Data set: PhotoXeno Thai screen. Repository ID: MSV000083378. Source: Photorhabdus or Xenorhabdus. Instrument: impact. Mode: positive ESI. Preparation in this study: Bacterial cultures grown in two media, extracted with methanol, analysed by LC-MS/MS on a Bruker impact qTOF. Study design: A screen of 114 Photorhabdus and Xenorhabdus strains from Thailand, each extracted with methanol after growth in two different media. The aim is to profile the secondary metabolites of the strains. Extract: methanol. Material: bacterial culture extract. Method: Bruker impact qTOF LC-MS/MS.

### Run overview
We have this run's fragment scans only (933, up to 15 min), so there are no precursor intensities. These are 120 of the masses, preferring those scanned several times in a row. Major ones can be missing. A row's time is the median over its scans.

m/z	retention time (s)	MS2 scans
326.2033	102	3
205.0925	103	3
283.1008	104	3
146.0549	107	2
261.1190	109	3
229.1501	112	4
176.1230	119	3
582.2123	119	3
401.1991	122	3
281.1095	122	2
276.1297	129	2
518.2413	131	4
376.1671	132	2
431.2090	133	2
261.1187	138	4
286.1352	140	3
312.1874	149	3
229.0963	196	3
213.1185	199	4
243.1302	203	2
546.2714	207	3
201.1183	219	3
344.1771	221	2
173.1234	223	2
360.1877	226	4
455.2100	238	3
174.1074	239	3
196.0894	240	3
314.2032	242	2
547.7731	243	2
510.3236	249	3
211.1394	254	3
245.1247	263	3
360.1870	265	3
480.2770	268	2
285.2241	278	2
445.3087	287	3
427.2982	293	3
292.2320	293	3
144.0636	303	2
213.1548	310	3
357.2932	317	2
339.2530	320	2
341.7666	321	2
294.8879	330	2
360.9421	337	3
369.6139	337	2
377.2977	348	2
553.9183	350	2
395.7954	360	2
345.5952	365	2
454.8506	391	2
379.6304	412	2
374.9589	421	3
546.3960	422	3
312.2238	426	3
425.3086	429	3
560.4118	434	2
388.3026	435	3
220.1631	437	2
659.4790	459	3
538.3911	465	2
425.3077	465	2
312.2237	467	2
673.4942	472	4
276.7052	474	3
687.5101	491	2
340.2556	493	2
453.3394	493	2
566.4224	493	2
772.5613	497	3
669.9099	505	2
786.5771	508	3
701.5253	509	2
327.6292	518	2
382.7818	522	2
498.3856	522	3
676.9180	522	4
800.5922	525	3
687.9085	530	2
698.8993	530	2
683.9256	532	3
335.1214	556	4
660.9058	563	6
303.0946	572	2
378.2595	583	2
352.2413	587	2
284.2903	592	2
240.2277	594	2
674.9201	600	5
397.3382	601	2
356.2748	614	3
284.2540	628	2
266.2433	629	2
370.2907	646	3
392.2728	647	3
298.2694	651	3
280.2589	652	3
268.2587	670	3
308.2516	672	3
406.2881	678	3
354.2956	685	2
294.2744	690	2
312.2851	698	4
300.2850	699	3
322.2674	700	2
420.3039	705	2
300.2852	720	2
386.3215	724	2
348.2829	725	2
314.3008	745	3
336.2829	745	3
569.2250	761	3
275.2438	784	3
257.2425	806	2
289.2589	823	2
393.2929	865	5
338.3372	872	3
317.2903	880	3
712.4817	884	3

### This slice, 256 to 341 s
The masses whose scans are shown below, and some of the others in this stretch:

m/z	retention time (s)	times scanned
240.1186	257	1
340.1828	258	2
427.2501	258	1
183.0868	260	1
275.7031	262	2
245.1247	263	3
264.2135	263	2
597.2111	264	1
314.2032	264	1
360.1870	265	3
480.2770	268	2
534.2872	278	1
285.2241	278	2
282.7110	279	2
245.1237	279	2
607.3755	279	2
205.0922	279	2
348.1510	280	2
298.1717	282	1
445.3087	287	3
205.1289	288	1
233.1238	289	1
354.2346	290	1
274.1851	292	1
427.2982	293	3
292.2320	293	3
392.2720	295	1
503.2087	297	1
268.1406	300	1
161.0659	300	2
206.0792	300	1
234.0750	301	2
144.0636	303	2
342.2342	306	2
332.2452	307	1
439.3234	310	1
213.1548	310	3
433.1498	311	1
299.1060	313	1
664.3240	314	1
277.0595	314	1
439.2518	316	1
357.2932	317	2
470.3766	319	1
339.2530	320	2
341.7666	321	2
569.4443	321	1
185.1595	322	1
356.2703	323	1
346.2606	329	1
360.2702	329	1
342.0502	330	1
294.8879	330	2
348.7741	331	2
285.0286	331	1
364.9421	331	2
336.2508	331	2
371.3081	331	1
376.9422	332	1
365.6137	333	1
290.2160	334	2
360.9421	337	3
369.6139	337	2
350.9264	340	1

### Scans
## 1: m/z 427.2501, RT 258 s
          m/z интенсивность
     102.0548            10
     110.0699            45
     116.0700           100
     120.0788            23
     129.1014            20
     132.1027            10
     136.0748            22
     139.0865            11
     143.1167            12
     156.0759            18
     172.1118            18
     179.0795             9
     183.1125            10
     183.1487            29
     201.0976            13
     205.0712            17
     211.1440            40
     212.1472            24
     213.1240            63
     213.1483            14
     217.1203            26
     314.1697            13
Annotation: Ion C20H35N4O6+, likely [M+H]+ of C20H34N4O6; structure open. A better scan would help confirm this.
Annotated peaks:
102.0548 C4H8NO2+
110.0699 C5H8N3+
116.0700 C5H10NO2+
120.0788 C8H10N+
132.1027 C6H14NO2+
136.0748 C8H10NO+
139.0865 C7H11N2O+
143.1167 C7H15N2O+
156.0759 C6H10N3O2+
172.1118 C12H14N+
179.0795 C9H11N2O2+
183.1125 C9H15N2O2+
183.1487 C10H19N2O+
201.0976 C7H13N4O3+
211.1440 C11H19N2O2+
213.1483 C12H21O3+
217.1203 C14H17O2+

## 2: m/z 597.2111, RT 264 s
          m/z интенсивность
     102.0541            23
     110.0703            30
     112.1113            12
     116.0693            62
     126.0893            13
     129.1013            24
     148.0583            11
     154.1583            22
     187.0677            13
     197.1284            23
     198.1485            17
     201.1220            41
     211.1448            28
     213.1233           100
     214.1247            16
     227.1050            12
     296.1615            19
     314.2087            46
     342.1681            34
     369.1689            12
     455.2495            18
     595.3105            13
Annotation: Formula only (level 4): C32H31F3N2O6, [M+H]+.
Annotated peaks:
102.0541 C4H8NO2+
112.1113 C7H14N+
116.0693 C5H10NO2+
126.0893 C7H12NO+
148.0583 C5H10NO4+
154.1583 C10H20N+
198.1485 C11H20NO2+
455.2495 C30H32FN2O+

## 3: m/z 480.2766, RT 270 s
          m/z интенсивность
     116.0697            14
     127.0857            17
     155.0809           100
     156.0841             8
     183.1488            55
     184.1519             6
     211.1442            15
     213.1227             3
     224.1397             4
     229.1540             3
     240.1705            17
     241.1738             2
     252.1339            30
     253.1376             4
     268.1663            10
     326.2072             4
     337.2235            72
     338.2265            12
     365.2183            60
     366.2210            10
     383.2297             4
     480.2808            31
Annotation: [M+H]+ of C23H37N5O6; a weak lead is CCC(C)C(NC(=O)C1CCCN1C(=O)CNC(=O)C1CCCN1)C(=O)N1CCCC1C(=O)O or something close to it. Likely class: Polypeptides.
Annotated peaks:
116.0697 C5H10NO2+
127.0857 C6H11N2O+
155.0809 C7H11N2O2+
183.1488 C10H19N2O+
211.1442 C11H19N2O2+
365.2183 C18H29N4O4+
480.2808 C23H38N5O6+ precursor

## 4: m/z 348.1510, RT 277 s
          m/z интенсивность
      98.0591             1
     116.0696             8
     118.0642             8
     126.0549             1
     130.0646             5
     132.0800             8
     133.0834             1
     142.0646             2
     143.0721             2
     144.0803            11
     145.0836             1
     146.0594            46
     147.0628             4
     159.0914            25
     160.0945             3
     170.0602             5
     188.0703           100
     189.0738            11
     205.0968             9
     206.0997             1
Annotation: Ion C17H22N3O5+, likely [M+H]+ of C17H21N3O5; structure open. Likely class: Carboxylic acids and derivatives.
Annotated peaks:
116.0696 C5H10NO2+
118.0642 C8H8N+
130.0646 C9H8N+
132.0800 C9H10N+
144.0803 C10H10N+
146.0594 C9H8NO+
159.0914 C10H11N2+
170.0602 C11H8NO+
188.0703 C11H10NO2+
205.0968 C11H13N2O2+

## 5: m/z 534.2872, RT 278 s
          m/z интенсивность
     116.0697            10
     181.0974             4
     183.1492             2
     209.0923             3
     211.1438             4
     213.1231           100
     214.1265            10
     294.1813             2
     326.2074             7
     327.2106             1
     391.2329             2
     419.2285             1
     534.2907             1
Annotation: Ion C26H40N5O7+, likely [M+H]+ of C26H39N5O7; structure open.
Annotated peaks:
116.0697 C5H10NO2+
211.1438 C11H19N2O2+
213.1231 C10H17N2O3+
534.2907 C26H40N5O7+ precursor

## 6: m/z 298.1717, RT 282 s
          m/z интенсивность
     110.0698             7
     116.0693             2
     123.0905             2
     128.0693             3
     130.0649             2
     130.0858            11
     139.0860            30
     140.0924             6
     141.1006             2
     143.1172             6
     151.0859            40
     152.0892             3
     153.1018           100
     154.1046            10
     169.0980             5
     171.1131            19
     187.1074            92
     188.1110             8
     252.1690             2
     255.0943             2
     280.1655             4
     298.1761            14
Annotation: Candidate ion formulas, none certain: C14H24N3O4+ 0.28.

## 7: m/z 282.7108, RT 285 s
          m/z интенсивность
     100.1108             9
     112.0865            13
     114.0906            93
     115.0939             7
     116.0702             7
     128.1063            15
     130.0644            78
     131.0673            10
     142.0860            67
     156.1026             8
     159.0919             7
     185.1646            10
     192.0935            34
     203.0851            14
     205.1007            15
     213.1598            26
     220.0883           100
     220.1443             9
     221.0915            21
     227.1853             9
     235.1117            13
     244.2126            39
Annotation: No annotation.

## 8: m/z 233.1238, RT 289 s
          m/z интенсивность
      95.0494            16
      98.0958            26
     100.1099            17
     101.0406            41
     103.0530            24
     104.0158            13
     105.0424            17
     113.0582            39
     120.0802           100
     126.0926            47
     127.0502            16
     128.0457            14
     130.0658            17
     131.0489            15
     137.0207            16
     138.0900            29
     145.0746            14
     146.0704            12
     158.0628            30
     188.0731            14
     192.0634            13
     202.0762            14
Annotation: Small ions: 100.1099 C6H14N+, 98.0958 C6H12N+.

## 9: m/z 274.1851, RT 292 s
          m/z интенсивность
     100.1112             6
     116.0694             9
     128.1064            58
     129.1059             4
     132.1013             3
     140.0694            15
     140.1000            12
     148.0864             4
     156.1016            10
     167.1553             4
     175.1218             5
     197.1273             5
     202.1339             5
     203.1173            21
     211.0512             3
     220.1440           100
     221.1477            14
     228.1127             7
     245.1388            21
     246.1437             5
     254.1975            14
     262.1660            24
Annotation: Small ions: 116.0694 C5H10NO2+, 100.1112 C6H14N+.

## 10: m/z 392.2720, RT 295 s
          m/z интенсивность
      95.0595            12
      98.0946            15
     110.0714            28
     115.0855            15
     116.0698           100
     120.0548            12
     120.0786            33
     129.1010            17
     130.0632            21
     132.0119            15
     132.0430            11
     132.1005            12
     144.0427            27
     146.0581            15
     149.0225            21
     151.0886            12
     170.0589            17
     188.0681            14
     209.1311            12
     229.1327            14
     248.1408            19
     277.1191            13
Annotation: Candidate ion formulas, none certain: C18H38N3O6+ 0.09. Small ions: 116.0698 C5H10NO2+, 115.0855 C5H11N2O+, 98.0946 C6H12N+.

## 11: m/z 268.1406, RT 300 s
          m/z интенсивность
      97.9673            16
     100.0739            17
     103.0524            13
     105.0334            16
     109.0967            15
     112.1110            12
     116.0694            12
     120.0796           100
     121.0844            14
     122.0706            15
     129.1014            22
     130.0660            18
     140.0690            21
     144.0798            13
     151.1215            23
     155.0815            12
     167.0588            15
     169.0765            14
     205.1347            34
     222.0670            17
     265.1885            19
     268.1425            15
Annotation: Small ions: 116.0694 C5H10NO2+, 112.1110 C7H14N+.

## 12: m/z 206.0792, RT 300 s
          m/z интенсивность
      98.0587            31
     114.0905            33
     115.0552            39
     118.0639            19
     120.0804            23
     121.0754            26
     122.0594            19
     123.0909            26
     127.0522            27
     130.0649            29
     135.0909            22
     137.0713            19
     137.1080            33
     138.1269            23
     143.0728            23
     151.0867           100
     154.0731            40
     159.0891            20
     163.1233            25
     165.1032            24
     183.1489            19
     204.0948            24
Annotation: Tentative composition C11H12NO3+. A better scan would help confirm this. Much of the strong signal is not assigned to this ion.

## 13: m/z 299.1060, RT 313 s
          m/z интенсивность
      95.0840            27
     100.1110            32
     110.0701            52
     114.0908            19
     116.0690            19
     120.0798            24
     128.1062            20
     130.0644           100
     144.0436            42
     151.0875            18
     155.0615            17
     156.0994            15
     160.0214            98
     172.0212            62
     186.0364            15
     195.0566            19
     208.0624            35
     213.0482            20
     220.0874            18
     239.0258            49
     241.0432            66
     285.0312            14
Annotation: Small ions: 116.0690 C5H10NO2+, 100.1110 C6H14N+.

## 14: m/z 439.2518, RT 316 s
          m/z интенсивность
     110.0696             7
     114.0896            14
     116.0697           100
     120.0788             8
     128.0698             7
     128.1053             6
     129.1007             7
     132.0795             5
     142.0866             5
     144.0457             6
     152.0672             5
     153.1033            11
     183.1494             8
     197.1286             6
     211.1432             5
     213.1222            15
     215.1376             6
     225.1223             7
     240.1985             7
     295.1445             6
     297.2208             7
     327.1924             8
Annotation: Tentative composition C21H35N4O6+. A better scan would help confirm this.
Annotated peaks:
110.0696 C5H8N3+
114.0896 C6H12NO+
116.0697 C5H10NO2+
120.0788 C8H10N+
128.0698 C6H10NO2+
128.1053 C7H14NO+
132.0795 C9H10N+
142.0866 C7H12NO2+
183.1494 C10H19N2O+
197.1286 C10H17N2O2+
211.1432 C11H19N2O2+
213.1222 C10H17N2O3+
215.1376 C10H19N2O3+
225.1223 C11H17N2O3+
295.1445 C18H19N2O2+

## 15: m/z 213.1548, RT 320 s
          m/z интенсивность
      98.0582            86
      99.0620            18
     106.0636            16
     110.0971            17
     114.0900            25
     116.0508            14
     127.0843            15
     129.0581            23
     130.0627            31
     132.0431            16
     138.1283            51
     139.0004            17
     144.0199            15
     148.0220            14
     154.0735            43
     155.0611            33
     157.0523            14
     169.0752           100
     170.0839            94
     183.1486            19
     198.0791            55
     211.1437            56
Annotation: Small ions: 138.1283 C9H16N+.

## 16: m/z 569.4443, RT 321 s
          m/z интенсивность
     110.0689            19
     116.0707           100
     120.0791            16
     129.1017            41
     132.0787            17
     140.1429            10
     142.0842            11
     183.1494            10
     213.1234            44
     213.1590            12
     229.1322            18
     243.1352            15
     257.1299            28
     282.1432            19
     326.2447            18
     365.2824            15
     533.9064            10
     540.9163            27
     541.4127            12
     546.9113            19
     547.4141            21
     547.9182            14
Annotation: Losses from the precursor: C2H4 to 541.4127. Small ions: 140.1429 C9H18N+, 116.0707 C5H10NO2+.

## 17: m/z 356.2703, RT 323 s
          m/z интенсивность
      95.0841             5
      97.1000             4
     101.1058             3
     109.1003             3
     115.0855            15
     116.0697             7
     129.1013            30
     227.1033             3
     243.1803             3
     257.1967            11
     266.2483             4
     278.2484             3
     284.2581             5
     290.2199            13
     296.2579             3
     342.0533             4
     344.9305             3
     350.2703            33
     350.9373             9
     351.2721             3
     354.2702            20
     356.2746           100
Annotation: Small ions: 116.0697 C5H10NO2+, 115.0855 C5H11N2O+, 101.1058 C5H13N2+, 97.1000 C7H13+.

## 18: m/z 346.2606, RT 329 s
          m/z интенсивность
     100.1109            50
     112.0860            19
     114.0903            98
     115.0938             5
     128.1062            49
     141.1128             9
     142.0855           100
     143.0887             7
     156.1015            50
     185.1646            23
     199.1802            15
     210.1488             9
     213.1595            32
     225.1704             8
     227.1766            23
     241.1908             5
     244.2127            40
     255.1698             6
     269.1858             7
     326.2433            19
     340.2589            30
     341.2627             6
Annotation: Candidate ion formulas, none certain: C18H36NO5+ 0.09. Small ions: 100.1109 C6H14N+.

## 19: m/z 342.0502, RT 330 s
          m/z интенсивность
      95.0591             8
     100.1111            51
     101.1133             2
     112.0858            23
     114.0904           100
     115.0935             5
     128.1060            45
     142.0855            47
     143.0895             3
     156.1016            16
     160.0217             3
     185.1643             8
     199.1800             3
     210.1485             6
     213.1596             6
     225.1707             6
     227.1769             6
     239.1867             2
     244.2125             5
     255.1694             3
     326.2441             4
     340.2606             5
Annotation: Tentative composition C16H12N3O4S+. A better scan would help confirm this.

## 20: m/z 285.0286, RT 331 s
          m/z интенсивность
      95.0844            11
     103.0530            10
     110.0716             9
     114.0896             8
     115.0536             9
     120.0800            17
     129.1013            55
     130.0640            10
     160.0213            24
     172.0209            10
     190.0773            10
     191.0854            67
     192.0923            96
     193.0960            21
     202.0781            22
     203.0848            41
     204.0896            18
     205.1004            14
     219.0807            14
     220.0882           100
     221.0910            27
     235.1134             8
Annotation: Likely calcium adduct ion: CaC10H14N2O3Cl+.

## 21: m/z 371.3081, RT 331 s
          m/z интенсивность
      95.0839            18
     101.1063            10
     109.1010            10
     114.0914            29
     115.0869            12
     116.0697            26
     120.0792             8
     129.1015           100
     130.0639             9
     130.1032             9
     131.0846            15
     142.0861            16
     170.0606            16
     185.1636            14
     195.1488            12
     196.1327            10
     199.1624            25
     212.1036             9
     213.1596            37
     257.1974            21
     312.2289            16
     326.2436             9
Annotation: Small ions: 116.0697 C5H10NO2+, 115.0869 C5H11N2O+, 101.1063 C5H13N2+.

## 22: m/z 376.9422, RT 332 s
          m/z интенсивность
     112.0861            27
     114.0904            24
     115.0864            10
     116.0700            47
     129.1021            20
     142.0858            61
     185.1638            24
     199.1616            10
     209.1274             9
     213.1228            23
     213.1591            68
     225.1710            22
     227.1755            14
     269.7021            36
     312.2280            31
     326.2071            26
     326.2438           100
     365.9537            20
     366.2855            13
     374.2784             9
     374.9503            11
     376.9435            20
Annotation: Small ions: 116.0700 C5H10NO2+, 115.0864 C5H11N2O+.

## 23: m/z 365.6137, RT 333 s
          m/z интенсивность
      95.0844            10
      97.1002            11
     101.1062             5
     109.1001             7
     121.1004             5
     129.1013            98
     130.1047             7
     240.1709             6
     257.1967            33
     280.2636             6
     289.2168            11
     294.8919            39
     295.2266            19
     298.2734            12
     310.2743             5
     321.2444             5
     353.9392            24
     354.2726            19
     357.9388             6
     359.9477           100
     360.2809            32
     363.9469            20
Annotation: Small ions: 101.1062 C5H13N2+, 97.1002 C7H13+.

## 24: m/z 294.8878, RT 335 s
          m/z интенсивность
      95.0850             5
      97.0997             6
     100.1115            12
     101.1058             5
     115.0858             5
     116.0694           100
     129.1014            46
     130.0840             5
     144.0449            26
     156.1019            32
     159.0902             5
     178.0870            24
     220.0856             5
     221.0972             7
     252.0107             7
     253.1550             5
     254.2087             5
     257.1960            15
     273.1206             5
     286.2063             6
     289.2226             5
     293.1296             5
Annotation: Unassigned.

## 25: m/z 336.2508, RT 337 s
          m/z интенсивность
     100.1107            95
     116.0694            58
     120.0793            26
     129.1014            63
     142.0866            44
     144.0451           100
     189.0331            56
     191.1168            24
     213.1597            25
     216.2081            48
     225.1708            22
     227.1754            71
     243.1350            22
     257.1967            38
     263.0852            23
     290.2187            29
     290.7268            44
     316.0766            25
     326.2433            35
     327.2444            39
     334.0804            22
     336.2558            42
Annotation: Tentative composition C20H34NO3+. A better scan would help confirm this.
Annotated peaks:
100.1107 C6H14N+
116.0694 C5H10NO2+
120.0793 C8H10N+
142.0866 C7H12NO2+
144.0451 C9H6NO+
227.1754 C17H23+

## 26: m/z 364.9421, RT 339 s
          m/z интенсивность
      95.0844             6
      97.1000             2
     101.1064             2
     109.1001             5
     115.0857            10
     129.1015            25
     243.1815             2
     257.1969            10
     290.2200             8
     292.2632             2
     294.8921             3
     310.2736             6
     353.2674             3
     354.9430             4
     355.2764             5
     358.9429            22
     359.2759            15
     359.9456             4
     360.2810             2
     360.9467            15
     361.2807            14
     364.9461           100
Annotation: Small ions: 115.0857 C5H11N2O+, 101.1064 C5H13N2+, 97.1000 C7H13+.

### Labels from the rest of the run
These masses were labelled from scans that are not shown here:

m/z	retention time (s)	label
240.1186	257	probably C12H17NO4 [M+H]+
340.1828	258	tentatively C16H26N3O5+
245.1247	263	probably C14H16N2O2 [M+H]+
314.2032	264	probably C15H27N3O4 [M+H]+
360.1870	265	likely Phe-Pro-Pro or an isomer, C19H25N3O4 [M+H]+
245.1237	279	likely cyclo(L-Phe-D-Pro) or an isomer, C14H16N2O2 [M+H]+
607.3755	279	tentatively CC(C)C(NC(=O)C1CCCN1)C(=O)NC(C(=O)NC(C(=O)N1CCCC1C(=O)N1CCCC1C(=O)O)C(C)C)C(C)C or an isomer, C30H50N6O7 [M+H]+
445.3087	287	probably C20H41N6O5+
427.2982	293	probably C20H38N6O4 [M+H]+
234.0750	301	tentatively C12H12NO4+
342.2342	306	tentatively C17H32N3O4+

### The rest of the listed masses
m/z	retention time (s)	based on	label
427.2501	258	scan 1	probably C20H34N4O6 [M+H]+
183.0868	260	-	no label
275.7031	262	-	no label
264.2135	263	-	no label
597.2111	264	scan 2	probably C32H31F3N2O6 [M+H]+
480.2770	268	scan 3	tentatively CCC(C)C(NC(=O)C1CCCN1C(=O)CNC(=O)C1CCCN1)C(=O)N1CCCC1C(=O)O or an isomer, C23H37N5O6 [M+H]+
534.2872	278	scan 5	probably C26H39N5O7 [M+H]+
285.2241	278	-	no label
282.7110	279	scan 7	no label
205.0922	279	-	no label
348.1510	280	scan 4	probably C17H21N3O5 [M+H]+
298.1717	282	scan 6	no label
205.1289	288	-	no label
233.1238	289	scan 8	no label
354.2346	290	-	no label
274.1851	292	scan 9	no label
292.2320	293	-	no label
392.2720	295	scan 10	no label
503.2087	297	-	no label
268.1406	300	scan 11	no label
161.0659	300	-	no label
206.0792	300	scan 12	tentatively C11H12NO3+ (the spectrum may be mixed)
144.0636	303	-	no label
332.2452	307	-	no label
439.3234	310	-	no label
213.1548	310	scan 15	no label
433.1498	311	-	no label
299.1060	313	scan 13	no label
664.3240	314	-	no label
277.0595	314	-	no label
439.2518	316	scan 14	tentatively C21H35N4O6+
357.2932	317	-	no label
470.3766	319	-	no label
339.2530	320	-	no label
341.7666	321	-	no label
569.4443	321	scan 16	no label
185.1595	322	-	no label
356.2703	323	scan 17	no label
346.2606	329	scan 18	no label
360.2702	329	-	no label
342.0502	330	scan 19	tentatively C16H12N3O4S+
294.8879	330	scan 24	no label
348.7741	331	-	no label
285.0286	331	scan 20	probably a calcium adduct ion
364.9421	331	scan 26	no label
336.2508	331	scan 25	tentatively C20H34NO3+
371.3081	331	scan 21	no label
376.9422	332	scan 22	no label
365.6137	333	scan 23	no label
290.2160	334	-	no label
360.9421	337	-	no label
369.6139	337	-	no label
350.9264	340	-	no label